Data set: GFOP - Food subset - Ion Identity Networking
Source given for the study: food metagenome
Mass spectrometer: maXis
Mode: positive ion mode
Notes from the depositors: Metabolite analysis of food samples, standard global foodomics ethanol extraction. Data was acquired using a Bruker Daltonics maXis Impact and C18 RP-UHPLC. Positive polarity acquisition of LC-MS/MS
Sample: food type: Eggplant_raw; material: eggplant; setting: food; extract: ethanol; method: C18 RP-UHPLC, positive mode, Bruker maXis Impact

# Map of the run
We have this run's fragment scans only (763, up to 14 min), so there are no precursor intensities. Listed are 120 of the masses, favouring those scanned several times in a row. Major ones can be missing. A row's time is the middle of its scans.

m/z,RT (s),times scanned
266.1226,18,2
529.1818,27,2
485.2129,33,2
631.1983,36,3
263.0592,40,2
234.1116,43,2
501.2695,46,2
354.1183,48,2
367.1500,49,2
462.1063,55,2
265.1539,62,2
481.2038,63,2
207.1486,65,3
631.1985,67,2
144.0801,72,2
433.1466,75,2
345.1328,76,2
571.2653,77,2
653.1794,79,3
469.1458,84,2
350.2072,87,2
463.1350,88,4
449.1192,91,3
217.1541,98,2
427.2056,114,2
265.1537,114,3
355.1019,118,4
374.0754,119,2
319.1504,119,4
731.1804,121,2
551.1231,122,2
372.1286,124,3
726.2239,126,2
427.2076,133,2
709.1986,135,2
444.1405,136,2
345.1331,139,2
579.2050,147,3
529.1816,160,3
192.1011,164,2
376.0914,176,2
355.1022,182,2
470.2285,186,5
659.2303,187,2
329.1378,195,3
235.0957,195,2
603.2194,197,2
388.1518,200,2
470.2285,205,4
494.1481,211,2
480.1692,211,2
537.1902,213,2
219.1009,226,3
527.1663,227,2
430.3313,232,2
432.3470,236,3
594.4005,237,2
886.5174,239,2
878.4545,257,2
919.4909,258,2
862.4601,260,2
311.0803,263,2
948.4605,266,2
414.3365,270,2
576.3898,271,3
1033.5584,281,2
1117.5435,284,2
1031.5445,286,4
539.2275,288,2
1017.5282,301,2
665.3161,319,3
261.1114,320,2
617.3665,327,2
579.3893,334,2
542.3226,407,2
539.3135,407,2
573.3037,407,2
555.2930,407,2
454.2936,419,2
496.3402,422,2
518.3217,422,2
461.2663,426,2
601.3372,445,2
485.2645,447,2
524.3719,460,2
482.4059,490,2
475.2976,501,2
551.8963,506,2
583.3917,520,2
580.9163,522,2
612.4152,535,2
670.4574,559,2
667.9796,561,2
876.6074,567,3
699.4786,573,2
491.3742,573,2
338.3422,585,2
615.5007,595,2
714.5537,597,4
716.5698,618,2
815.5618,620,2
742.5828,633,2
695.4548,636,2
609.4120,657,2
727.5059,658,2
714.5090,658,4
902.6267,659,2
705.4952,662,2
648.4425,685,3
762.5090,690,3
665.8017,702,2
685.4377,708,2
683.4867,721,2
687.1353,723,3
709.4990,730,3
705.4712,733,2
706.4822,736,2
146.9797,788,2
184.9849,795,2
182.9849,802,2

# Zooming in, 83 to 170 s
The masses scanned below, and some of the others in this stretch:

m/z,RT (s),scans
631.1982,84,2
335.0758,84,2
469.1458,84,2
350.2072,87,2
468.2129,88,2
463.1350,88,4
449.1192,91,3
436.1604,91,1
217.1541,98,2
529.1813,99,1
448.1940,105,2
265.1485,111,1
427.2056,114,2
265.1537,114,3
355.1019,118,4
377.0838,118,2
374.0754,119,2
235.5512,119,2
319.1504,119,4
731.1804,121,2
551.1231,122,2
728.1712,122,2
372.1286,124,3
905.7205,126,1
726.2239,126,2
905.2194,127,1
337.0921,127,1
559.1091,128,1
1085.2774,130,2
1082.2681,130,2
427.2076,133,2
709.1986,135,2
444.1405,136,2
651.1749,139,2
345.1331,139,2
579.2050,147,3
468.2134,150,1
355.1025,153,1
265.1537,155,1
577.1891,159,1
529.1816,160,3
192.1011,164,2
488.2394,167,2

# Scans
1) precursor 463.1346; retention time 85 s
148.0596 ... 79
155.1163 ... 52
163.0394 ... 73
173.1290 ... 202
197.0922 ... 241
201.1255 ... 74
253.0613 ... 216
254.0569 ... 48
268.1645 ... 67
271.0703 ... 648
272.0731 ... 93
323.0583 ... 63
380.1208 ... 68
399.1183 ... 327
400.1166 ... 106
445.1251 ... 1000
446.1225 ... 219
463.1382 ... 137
Precursor loses H2O to 445.1251, CH2O2 + H2O to 399.1183. Ranked ion formulas (unconfirmed): C22H27N2O5S2+ 0.37; C16H28KN2O11+ 0.23. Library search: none.

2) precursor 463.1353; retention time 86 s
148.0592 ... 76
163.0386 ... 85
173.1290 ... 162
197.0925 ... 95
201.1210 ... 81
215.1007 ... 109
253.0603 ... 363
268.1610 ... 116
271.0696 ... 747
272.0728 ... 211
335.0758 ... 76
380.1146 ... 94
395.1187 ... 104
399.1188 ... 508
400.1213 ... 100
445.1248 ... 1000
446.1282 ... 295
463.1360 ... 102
Precursor loses H2O to 445.1248, CH2O2 + H2O to 399.1188. Ranked ion formulas (unconfirmed): C21H23N2O10+ 0.59. The first would be C21H22N2O10 as [M+H]+. If C21H23N2O10+: fragments: 445.1248 C21H21N2O9+, 399.1188 C20H19N2O7+, 335.0758 C16H15O8+, 271.0696 C14H11N2O4+, 253.0603 C14H9N2O3+, 215.1007 C9H15N2O4+, 201.1210 C9H17N2O3+, 197.0925 C9H13N2O3+, 163.0386 C9H7O3+, 148.0592 C5H10NO4+. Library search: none.

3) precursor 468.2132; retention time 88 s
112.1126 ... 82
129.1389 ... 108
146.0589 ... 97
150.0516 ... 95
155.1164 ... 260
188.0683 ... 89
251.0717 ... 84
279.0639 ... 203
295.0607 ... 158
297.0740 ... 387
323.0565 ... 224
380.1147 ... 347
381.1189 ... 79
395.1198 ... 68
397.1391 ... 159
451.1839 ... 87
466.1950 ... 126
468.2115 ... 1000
Best ion formula, uncertain: C25H30N3O6+.
Peak assignments: m/z 112.1126 C7H14N+ | m/z 129.1389 C7H17N2+ | m/z 146.0589 C9H8NO+ | m/z 150.0516 C3H8N3O4+ | m/z 155.1164 C8H15N2O+ | m/z 251.0717 C16H11O3+ | m/z 295.0607 C17H11O5+ (C8H19N3O lost) | m/z 297.0740 C17H13O5+ (C8H17N3O lost) | m/z 323.0565 C18H11O6+ (C7H19N3 lost) | m/z 380.1147 C21H18NO6+ (C4H12N2 lost) | m/z 395.1198 C21H19N2O6+ (C4H11N lost) | m/z 397.1391 C21H21N2O6+ (C4H9N lost) | m/z 451.1839 C25H27N2O6+ (NH3 lost) | m/z 468.2115 C25H30N3O6+ precursor
Possible structures for C25H29N3O6 [M+H]+ (probability): NCCCCNCCCNC(=O)C(=C1OC(=O)C(c2ccc(O)cc2)=C1O)c1ccc(O)cc1 (in silico) (13%) | none of these (87%)

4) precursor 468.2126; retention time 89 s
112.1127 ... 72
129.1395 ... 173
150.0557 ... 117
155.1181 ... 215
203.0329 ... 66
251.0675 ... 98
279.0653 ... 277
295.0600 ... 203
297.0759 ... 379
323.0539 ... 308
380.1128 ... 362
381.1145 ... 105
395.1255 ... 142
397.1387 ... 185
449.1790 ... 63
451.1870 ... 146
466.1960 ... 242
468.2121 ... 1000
Best ion formula, uncertain: C25H30N3O6+.
Peak assignments: m/z 112.1127 C7H14N+ | m/z 129.1395 C7H17N2+ | m/z 150.0557 C8H8NO2+ | m/z 155.1181 C8H15N2O+ | m/z 203.0329 C11H7O4+ | m/z 279.0653 C17H11O4+ (C8H19N3O2 lost) | m/z 295.0600 C17H11O5+ (C8H19N3O lost) | m/z 297.0759 C17H13O5+ (C8H17N3O lost) | m/z 323.0539 C18H11O6+ (C7H19N3 lost) | m/z 380.1128 C21H18NO6+ (C4H12N2 lost) | m/z 395.1255 C21H19N2O6+ (C4H11N lost) | m/z 397.1387 C21H21N2O6+ (C4H9N lost) | m/z 451.1870 C25H27N2O6+ (NH3 lost) | m/z 468.2121 C25H30N3O6+ precursor
Possible structures for C25H29N3O6 [M+H]+ (probability): NCCCCNCCCNC(=O)C(=C1OC(=O)C(c2ccc(O)cc2)=C1O)c1ccc(O)cc1 (in silico) (13%) | none of these (87%)

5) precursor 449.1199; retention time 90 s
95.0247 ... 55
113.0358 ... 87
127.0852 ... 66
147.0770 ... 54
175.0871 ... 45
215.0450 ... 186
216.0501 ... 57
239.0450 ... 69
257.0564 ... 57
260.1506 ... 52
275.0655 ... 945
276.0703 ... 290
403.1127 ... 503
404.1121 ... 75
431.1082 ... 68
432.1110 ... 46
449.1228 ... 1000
Precursor loses CH2O2 to 403.1127. Ranked ion formulas (unconfirmed): C20H21N2O10+ 0.71. The first would be C20H20N2O10 as [M+H]+. If C20H21N2O10+: assigned ions: 431.1082 C20H19N2O9+, 403.1127 C19H19N2O8+, 275.0655 C13H11N2O5+, 239.0450 C13H7N2O3+, 215.0450 C11H7N2O3+, 175.0871 C10H11N2O+, 147.0770 C5H11N2O3+, 127.0852 C6H11N2O+, 113.0358 C4H5N2O2+, 95.0247 C4H3N2O+. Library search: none.

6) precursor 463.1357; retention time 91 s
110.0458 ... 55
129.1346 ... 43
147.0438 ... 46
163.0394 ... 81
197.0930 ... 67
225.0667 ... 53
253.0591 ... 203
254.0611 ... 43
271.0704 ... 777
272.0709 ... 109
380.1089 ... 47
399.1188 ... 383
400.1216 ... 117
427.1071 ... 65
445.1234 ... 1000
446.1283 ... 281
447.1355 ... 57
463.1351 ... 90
Precursor loses H2O to 445.1234, CH2O2 + H2O to 399.1188. Ranked ion formulas (unconfirmed): C21H23N2O10+ 0.76. The first would be C21H22N2O10 as [M+H]+. If C21H23N2O10+: fragments: 445.1234 C21H21N2O9+, 399.1188 C20H19N2O7+, 271.0704 C14H11N2O4+, 253.0591 C14H9N2O3+, 225.0667 C13H9N2O2+, 197.0930 C9H13N2O3+, 163.0394 C9H7O3+, 147.0438 C9H7O2+, 110.0458 C2H8NO4+. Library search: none.

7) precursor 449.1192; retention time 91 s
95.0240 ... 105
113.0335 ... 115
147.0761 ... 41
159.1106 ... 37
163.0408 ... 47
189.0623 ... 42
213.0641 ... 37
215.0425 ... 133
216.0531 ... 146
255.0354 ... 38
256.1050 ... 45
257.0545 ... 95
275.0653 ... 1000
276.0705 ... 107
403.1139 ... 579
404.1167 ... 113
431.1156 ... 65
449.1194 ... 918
Precursor loses CH2O2 to 403.1139. Ranked ion formulas (unconfirmed): C20H21N2O10+ 0.68. The first would be C20H20N2O10 as [M+H]+. If C20H21N2O10+: peaks explained: 403.1139 C19H19N2O8+, 275.0653 C13H11N2O5+, 257.0545 C13H9N2O4+, 147.0761 C5H11N2O3+, 113.0335 C4H5N2O2+, 95.0240 C4H3N2O+. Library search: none.

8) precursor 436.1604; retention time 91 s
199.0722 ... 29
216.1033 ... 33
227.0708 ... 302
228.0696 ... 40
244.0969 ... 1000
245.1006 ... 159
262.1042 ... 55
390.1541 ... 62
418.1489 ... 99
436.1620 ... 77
Ranked ion formulas (unconfirmed): C21H26NO9+ 0.62; C19H27NNaO9+ 0.10. The first would be C21H25NO9 as [M+H]+. If C21H26NO9+: assigned product ions: 418.1489 C21H24NO8+, 390.1541 C20H24NO7+, 244.0969 C14H14NO3+, 228.0696 C6H14NO8+, 227.0708 C14H11O3+. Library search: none.

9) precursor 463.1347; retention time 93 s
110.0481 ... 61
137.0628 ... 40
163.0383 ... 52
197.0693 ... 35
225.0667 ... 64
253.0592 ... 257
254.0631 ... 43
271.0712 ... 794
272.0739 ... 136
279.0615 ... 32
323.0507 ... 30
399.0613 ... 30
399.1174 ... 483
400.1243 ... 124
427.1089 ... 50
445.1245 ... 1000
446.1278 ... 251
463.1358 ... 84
Precursor loses H2O to 445.1245, CH2O2 + H2O to 399.1174. Ranked ion formulas (unconfirmed): C21H23N2O10+ 0.60; C22H27N2O5S2+ 0.15. The first would be C21H22N2O10 as [M+H]+. If C21H23N2O10+: fragment formulas: 445.1245 C21H21N2O9+, 427.1089 C21H19N2O8+, 399.1174 C20H19N2O7+, 271.0712 C14H11N2O4+, 253.0592 C14H9N2O3+, 225.0667 C13H9N2O2+, 163.0383 C9H7O3+. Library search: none.

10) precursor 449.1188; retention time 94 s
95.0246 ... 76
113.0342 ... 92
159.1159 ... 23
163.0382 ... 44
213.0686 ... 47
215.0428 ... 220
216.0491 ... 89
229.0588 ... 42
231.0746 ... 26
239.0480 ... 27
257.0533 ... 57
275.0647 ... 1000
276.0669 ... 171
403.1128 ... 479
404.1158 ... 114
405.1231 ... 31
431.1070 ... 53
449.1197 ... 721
Precursor loses CH2O2 to 403.1128. Ranked ion formulas (unconfirmed): C20H21N2O10+ 0.78; C24H21N2O5S+ 0.10. The first would be C20H20N2O10 as [M+H]+. If C20H21N2O10+: assigned ions: 431.1070 C20H19N2O9+, 403.1128 C19H19N2O8+, 275.0647 C13H11N2O5+, 257.0533 C13H9N2O4+, 229.0588 C12H9N2O3+, 215.0428 C11H7N2O3+, 213.0686 C17H9+, 163.0382 C9H7O3+, 113.0342 C4H5N2O2+, 95.0246 C4H3N2O+. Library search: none.

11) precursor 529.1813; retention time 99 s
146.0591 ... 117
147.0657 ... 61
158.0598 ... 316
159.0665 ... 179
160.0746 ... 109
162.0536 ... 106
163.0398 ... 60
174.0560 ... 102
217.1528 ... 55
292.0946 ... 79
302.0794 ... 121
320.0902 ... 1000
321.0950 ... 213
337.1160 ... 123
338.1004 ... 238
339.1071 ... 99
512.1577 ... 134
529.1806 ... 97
Precursor loses NH3 to 512.1577. Ranked ion formulas (unconfirmed): C26H29N2O10+ 0.45. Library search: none.

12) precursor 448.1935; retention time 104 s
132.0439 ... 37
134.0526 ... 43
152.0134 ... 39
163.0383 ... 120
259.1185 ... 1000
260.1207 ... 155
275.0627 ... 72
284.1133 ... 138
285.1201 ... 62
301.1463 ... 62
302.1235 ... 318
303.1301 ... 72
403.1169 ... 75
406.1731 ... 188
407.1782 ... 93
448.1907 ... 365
Tentatively NC1=NC2NCC(CNc3ccc(C(=O)NC(CCC(=O)O)C(=O)O)cc3)NC2C(=O)N1 (C19H25N7O6, [M+H]+). Likely class: Carboxylic acids and derivatives.
Peak assignments: m/z 163.0383 C9H7O3+ | m/z 275.0627 C13H11N2O5+ (C6H15N5O lost) | m/z 406.1731 C18H24N5O6+ (CH2N2 lost) | m/z 448.1907 C19H26N7O6+ precursor
Possible structures for C19H25N7O6 [M+H]+ (probability): NC1=NC2NCC(CNc3ccc(C(=O)NC(CCC(=O)O)C(=O)O)cc3)NC2C(=O)N1 (59%) | none of these (41%)

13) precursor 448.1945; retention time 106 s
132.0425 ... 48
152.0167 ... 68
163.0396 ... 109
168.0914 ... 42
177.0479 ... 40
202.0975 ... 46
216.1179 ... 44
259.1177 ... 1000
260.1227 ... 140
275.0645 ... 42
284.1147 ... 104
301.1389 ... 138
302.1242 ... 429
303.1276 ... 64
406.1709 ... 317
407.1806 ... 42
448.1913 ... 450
Tentatively NC1=NC2NCC(CNc3ccc(C(=O)NC(CCC(=O)O)C(=O)O)cc3)NC2C(=O)N1 (C19H25N7O6, [M+H]+). Likely class: Carboxylic acids and derivatives.
Peak assignments: m/z 163.0396 C9H7O3+ | m/z 202.0975 C11H12N3O+ | m/z 275.0645 C13H11N2O5+ (C6H15N5O lost) | m/z 302.1242 C14H16N5O3+ (C5H10N2O3 lost) | m/z 406.1709 C18H24N5O6+ (CH2N2 lost) | m/z 448.1913 C19H26N7O6+ precursor
Possible structures for C19H25N7O6 [M+H]+ (probability): NC1=NC2NCC(CNc3ccc(C(=O)NC(CCC(=O)O)C(=O)O)cc3)NC2C(=O)N1 (58%) | none of these (42%)

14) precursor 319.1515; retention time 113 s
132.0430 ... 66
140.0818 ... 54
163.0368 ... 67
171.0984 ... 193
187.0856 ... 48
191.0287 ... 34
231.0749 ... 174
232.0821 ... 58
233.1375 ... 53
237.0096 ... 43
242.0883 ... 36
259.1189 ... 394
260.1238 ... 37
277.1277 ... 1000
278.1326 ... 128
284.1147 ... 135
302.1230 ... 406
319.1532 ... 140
Best ion formula, uncertain: C14H19N6O3+.
Peak assignments: m/z 132.0430 C8H6NO+ (C6H13N5O2 lost) | m/z 140.0818 C6H10N3O+ (C8H9N3O2 lost) | m/z 187.0856 C11H11N2O+ (C3H8N4O2 lost) | m/z 231.0749 C12H11N2O3+ (C2H8N4 lost) | m/z 232.0821 C10H10N5O2+ (C4H9NO lost) | m/z 259.1189 C13H15N4O2+ (CH4N2O lost) | m/z 277.1277 C13H17N4O3+ (CH2N2 lost) | m/z 284.1147 C14H14N5O2+ (H2O + NH3 lost) | m/z 302.1230 C14H16N5O3+ (NH3 lost) | m/z 319.1532 C14H19N6O3+ precursor

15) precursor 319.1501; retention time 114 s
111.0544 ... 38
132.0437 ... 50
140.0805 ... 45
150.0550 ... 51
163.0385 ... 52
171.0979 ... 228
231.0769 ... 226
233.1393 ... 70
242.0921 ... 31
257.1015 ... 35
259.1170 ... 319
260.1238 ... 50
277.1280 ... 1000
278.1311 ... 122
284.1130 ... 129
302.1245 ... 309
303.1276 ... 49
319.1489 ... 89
Best ion formula, uncertain: C14H19N6O3+.
Peak assignments: m/z 132.0437 C8H6NO+ (C6H13N5O2 lost) | m/z 140.0805 C6H10N3O+ (C8H9N3O2 lost) | m/z 150.0550 C8H8NO2+ (C6H11N5O lost) | m/z 163.0385 C9H7O3+ (C5H12N6 lost) | m/z 231.0769 C12H11N2O3+ (C2H8N4 lost) | m/z 233.1393 C12H17N4O+ (C2H2N2O2 lost) | m/z 259.1170 C13H15N4O2+ (CH4N2O lost) | m/z 277.1280 C13H17N4O3+ (CH2N2 lost) | m/z 284.1130 C14H14N5O2+ (H2O + NH3 lost) | m/z 302.1245 C14H16N5O3+ (NH3 lost) | m/z 319.1489 C14H19N6O3+ precursor

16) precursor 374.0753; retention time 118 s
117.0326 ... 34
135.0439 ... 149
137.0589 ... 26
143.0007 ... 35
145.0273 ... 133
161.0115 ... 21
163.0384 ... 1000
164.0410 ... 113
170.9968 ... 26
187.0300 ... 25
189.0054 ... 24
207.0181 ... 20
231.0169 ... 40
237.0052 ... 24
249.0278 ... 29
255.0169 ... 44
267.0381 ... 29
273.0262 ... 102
Ranked ion formulas (unconfirmed): C13H17N3O8P+ 0.41. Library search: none.

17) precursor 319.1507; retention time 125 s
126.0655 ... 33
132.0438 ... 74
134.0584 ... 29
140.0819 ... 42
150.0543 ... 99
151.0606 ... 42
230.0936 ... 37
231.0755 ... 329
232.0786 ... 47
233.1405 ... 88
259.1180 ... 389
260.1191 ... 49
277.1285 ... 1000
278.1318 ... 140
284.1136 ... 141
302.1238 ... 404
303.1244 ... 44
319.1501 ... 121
Best ion formula, uncertain: C14H19N6O3+.
Peak assignments: m/z 132.0438 C8H6NO+ (C6H13N5O2 lost) | m/z 140.0819 C6H10N3O+ (C8H9N3O2 lost) | m/z 150.0543 C8H8NO2+ (C6H11N5O lost) | m/z 231.0755 C12H11N2O3+ (C2H8N4 lost) | m/z 233.1405 C12H17N4O+ (C2H2N2O2 lost) | m/z 259.1180 C13H15N4O2+ (CH4N2O lost) | m/z 277.1285 C13H17N4O3+ (CH2N2 lost) | m/z 284.1136 C14H14N5O2+ (H2O + NH3 lost) | m/z 302.1238 C14H16N5O3+ (NH3 lost) | m/z 319.1501 C14H19N6O3+ precursor

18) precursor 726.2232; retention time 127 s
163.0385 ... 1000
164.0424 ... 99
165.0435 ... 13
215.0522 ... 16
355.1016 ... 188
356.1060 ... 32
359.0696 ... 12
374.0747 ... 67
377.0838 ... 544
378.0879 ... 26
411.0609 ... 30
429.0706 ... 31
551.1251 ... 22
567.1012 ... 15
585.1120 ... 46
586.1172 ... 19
Tentatively Chlorogenic Acid, O=C(C=Cc1ccc(O)c(O)c1)OC1CC(O)(C(=O)O)CC(O)C1O or a related isomer (C16H18O9, [2M+NH4]+). This ion alone may not settle the call.
Peak assignments: m/z 163.0385 C9H7O3+ | m/z 355.1016 C16H19O9+ | m/z 374.0747 C14H16NO11+ | m/z 585.1120 C24H25O17+ (C8H15NO lost)

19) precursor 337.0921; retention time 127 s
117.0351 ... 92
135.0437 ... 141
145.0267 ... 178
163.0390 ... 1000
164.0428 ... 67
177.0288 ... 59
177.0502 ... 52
Comes out with scan 18, and the two masses fit one molecule, C16H18O9, as [2M+NH4]+ there and [M+H-H2O]+ here. So this ion is probably C16H17O8+.
Peak assignments: m/z 117.0351 C8H5O+ | m/z 135.0437 C8H7O2+ | m/z 145.0267 C9H5O2+ (C7H12O6 lost) | m/z 163.0390 C9H7O3+ (C7H10O5 lost)
Possible structures for C16H16O8 [M+H]+ (probability): Dactylifric acid, O=C(C=Cc1ccc(O)c(O)c1)OC1C=C(C(=O)O)CC(O)C1O (14%) | 3-Caffeoylquinic acid lactone, O=C(C=Cc1ccc(O)c(O)c1)OC1CC2(O)CC(OC2=O)C1O (9%) | 4-o-caffeoylshikimic acid, O=C(C=Cc1ccc(O)c(O)c1)OC1C(O)C=C(C(=O)O)CC1O (7%) | O=C(C=Cc1ccc(O)c(O)c1)OC12CC(O)C(O)C(C1)OC2=O (5%) | none of these (65%)

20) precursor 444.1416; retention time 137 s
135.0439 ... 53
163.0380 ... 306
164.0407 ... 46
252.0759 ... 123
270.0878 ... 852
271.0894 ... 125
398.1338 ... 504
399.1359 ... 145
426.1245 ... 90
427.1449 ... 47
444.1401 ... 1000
Precursor loses CH2O2 to 398.1338. Ranked ion formulas (unconfirmed): C18H26N3O8S+ 0.19. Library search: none.

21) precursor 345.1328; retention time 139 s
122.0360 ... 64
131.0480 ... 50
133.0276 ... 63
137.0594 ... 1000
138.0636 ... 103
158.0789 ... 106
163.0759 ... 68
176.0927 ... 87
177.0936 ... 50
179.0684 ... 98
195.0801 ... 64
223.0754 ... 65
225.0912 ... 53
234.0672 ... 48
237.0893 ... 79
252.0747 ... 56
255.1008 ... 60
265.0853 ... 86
Ion C19H21O6+, likely [M+H]+ of C19H20O6; structure open.
Peak assignments: m/z 131.0480 C9H7O+ | m/z 133.0276 C8H5O2+ | m/z 137.0594 C8H9O2+ | m/z 163.0759 C10H11O2+ (C9H10O4 lost) | m/z 179.0684 C10H11O3+ (C9H10O3 lost) | m/z 195.0801 C14H11O+ (C5H10O5 lost) | m/z 223.0754 C15H11O2+ (C4H10O4 lost) | m/z 225.0912 C15H13O2+ (C4H8O4 lost) | m/z 237.0893 C16H13O2+ (C3H8O4 lost) | m/z 255.1008 C16H15O3+ (C3H6O3 lost) | m/z 265.0853 C17H13O3+

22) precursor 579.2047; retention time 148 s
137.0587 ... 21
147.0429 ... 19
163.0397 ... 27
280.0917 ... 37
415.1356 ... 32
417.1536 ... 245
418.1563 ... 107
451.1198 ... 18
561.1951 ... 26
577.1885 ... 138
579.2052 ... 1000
Best ion formula, uncertain: C26H36NaO13+.
Peak assignments: m/z 163.0397 C9H7O3+ | m/z 415.1356 C20H24NaO8+ (C6H12O5 lost) | m/z 561.1951 C26H34NaO12+ (H2O lost) | m/z 579.2052 C26H36NaO13+ precursor

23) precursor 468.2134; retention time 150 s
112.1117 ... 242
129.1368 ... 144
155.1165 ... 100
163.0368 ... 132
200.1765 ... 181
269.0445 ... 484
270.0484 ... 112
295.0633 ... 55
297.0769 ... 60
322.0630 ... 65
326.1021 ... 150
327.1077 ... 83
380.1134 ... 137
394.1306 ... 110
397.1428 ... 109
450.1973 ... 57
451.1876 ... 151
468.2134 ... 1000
Best ion formula, uncertain: C25H30N3O6+.
Peak assignments: m/z 112.1117 C7H14N+ | m/z 129.1368 C7H17N2+ | m/z 155.1165 C8H15N2O+ | m/z 200.1765 C10H22N3O+ | m/z 269.0445 C15H9O5+ (C10H21N3O lost) | m/z 297.0769 C17H13O5+ (C8H17N3O lost) | m/z 326.1021 C18H16NO5+ (C7H14N2O lost) | m/z 380.1134 C21H18NO6+ (C4H12N2 lost) | m/z 394.1306 C22H20NO6+ (C3H10N2 lost) | m/z 450.1973 C25H28N3O5+ (H2O lost) | m/z 451.1876 C25H27N2O6+ (NH3 lost) | m/z 468.2134 C25H30N3O6+ precursor

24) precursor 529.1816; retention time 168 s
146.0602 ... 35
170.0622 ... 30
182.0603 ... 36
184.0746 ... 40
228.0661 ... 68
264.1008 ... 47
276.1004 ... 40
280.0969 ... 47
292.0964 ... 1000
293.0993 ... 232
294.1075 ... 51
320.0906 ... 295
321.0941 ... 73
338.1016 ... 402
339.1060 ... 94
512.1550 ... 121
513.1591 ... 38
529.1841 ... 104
Precursor loses NH3 to 512.1550. Ranked ion formulas (unconfirmed): C26H29N2O10+ 0.43. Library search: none.

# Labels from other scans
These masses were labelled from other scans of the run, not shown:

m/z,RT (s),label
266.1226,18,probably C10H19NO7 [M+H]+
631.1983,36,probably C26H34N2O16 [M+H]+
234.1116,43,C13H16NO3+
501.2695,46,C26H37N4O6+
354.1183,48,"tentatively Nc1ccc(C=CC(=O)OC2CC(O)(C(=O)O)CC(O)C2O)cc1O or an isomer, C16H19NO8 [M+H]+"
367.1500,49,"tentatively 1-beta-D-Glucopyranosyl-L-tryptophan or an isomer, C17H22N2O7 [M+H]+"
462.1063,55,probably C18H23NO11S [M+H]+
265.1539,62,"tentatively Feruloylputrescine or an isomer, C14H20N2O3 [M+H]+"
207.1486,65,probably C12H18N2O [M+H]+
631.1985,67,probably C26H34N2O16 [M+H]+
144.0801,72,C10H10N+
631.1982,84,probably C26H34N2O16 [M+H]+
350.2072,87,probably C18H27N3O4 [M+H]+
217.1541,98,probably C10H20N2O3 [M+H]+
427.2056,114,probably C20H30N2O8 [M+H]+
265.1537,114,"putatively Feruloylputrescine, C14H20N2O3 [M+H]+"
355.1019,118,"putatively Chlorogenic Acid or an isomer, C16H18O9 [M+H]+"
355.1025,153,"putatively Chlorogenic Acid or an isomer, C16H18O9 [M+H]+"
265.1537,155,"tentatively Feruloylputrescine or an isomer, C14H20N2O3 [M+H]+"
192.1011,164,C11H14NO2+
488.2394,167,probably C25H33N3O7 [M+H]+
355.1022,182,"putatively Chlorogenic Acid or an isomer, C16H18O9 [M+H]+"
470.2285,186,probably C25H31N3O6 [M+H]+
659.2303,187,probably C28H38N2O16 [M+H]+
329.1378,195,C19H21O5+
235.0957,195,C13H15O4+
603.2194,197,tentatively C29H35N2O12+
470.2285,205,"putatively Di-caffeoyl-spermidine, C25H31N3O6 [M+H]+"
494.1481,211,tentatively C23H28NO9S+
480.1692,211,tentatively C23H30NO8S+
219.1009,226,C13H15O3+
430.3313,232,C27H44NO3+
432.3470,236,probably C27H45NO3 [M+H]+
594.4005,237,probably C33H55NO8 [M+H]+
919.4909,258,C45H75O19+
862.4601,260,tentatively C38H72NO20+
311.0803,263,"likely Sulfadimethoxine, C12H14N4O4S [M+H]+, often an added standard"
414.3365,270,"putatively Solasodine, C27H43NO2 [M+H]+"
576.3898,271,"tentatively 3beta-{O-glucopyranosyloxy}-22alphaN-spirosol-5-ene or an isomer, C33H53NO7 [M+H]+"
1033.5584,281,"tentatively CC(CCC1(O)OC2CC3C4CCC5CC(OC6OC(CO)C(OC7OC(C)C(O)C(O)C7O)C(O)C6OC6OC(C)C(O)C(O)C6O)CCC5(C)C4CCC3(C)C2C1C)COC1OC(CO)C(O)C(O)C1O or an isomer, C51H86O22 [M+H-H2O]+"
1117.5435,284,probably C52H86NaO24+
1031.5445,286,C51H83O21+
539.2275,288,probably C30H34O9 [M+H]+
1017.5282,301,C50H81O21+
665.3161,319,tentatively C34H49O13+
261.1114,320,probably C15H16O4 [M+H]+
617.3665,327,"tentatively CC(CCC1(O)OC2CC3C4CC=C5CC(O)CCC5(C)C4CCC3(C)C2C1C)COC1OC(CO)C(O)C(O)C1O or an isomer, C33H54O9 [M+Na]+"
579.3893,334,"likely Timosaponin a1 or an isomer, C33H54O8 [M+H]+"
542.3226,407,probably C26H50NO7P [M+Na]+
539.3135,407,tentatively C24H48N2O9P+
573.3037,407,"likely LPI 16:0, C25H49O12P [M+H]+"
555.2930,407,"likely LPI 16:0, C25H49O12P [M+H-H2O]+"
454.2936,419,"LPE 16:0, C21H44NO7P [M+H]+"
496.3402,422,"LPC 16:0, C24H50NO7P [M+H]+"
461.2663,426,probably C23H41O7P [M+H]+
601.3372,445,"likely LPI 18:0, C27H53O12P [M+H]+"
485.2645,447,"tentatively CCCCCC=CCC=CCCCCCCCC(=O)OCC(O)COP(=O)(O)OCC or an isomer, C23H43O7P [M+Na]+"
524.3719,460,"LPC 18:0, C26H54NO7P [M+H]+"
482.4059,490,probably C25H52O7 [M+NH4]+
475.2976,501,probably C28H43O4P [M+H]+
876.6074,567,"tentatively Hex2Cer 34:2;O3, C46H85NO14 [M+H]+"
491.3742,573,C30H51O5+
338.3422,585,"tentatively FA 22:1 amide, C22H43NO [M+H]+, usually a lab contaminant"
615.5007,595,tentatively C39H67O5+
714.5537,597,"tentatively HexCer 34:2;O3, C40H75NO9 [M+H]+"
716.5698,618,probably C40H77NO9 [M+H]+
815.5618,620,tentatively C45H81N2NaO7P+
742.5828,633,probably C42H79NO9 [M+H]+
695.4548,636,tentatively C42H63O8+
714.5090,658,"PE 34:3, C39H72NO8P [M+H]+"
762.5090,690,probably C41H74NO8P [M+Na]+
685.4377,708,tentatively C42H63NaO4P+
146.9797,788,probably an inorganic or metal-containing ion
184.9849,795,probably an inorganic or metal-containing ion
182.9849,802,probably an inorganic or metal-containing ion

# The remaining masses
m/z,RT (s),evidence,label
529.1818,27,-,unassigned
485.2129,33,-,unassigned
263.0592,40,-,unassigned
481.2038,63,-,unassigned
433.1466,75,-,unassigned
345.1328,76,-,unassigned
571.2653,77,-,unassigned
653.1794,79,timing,probably [M+Na]+ of the molecule that gives 631.1982 (C26H34N2O16)
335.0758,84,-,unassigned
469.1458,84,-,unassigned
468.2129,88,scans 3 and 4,tentatively C25H30N3O6+
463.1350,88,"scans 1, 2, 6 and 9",unassigned
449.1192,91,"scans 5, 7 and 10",unassigned
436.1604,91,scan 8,unassigned
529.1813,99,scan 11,unassigned
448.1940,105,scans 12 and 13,"tentatively NC1=NC2NCC(CNc3ccc(C(=O)NC(CCC(=O)O)C(=O)O)cc3)NC2C(=O)N1, C19H25N7O6 [M+H]+"
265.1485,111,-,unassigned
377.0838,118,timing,probably [M+Na]+ of the molecule that gives 355.1019 (putatively Chlorogenic Acid or an isomer)
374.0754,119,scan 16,unassigned
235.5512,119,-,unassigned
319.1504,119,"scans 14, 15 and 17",tentatively C14H19N6O3+
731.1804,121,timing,probably [2M+Na]+ of the molecule that gives 355.1019 (putatively Chlorogenic Acid or an isomer)
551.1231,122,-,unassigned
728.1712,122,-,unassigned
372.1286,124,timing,probably [M+NH4]+ of the molecule that gives 726.2239 (tentatively Chlorogenic Acid or an isomer)
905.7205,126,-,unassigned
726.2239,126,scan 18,"tentatively Chlorogenic Acid or an isomer, C16H18O9 [2M+NH4]+"
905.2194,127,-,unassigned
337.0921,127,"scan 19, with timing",probably [M+H-H2O]+ of the molecule that gives 726.2239 (tentatively Chlorogenic Acid or an isomer)
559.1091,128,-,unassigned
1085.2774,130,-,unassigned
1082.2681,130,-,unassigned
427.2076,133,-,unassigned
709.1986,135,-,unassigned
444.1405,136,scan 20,unassigned
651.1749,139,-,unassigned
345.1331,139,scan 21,probably C19H20O6 [M+H]+
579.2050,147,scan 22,tentatively C26H36NaO13+
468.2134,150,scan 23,tentatively C25H30N3O6+
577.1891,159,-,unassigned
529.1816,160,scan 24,unassigned
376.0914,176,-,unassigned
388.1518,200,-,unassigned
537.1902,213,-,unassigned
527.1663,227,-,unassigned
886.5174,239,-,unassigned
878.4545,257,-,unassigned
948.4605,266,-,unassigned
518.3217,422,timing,probably [M+Na]+ of the molecule that gives 496.3402 (LPC 16:0)
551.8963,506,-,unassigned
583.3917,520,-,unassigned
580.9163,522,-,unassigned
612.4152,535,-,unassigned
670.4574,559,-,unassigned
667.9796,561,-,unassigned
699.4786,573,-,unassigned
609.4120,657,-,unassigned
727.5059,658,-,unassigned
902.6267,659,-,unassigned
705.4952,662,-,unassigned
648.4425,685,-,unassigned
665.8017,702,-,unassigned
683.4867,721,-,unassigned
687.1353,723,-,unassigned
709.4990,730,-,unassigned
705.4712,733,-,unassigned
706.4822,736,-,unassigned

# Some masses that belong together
- At 84 s, 2 masses probably come from one molecule, C26H34N2O16: 631.1982 [M+H]+ and 653.1794 [M+Na]+.
- At 118 s, 3 masses probably come from one molecule, putatively Chlorogenic Acid or an isomer (C16H18O9): 355.1019 [M+H]+, 377.0838 [M+Na]+ and 731.1804 [2M+Na]+.
- At 126 s, 3 masses probably come from one molecule, tentatively Chlorogenic Acid or an isomer (C16H18O9): 726.2239 [2M+NH4]+, 372.1286 [M+NH4]+ and 337.0921 [M+H-H2O]+.
- At 422 s, 2 masses probably come from one molecule, LPC 16:0 (C24H50NO7P): 496.3402 [M+H]+ and 518.3217 [M+Na]+.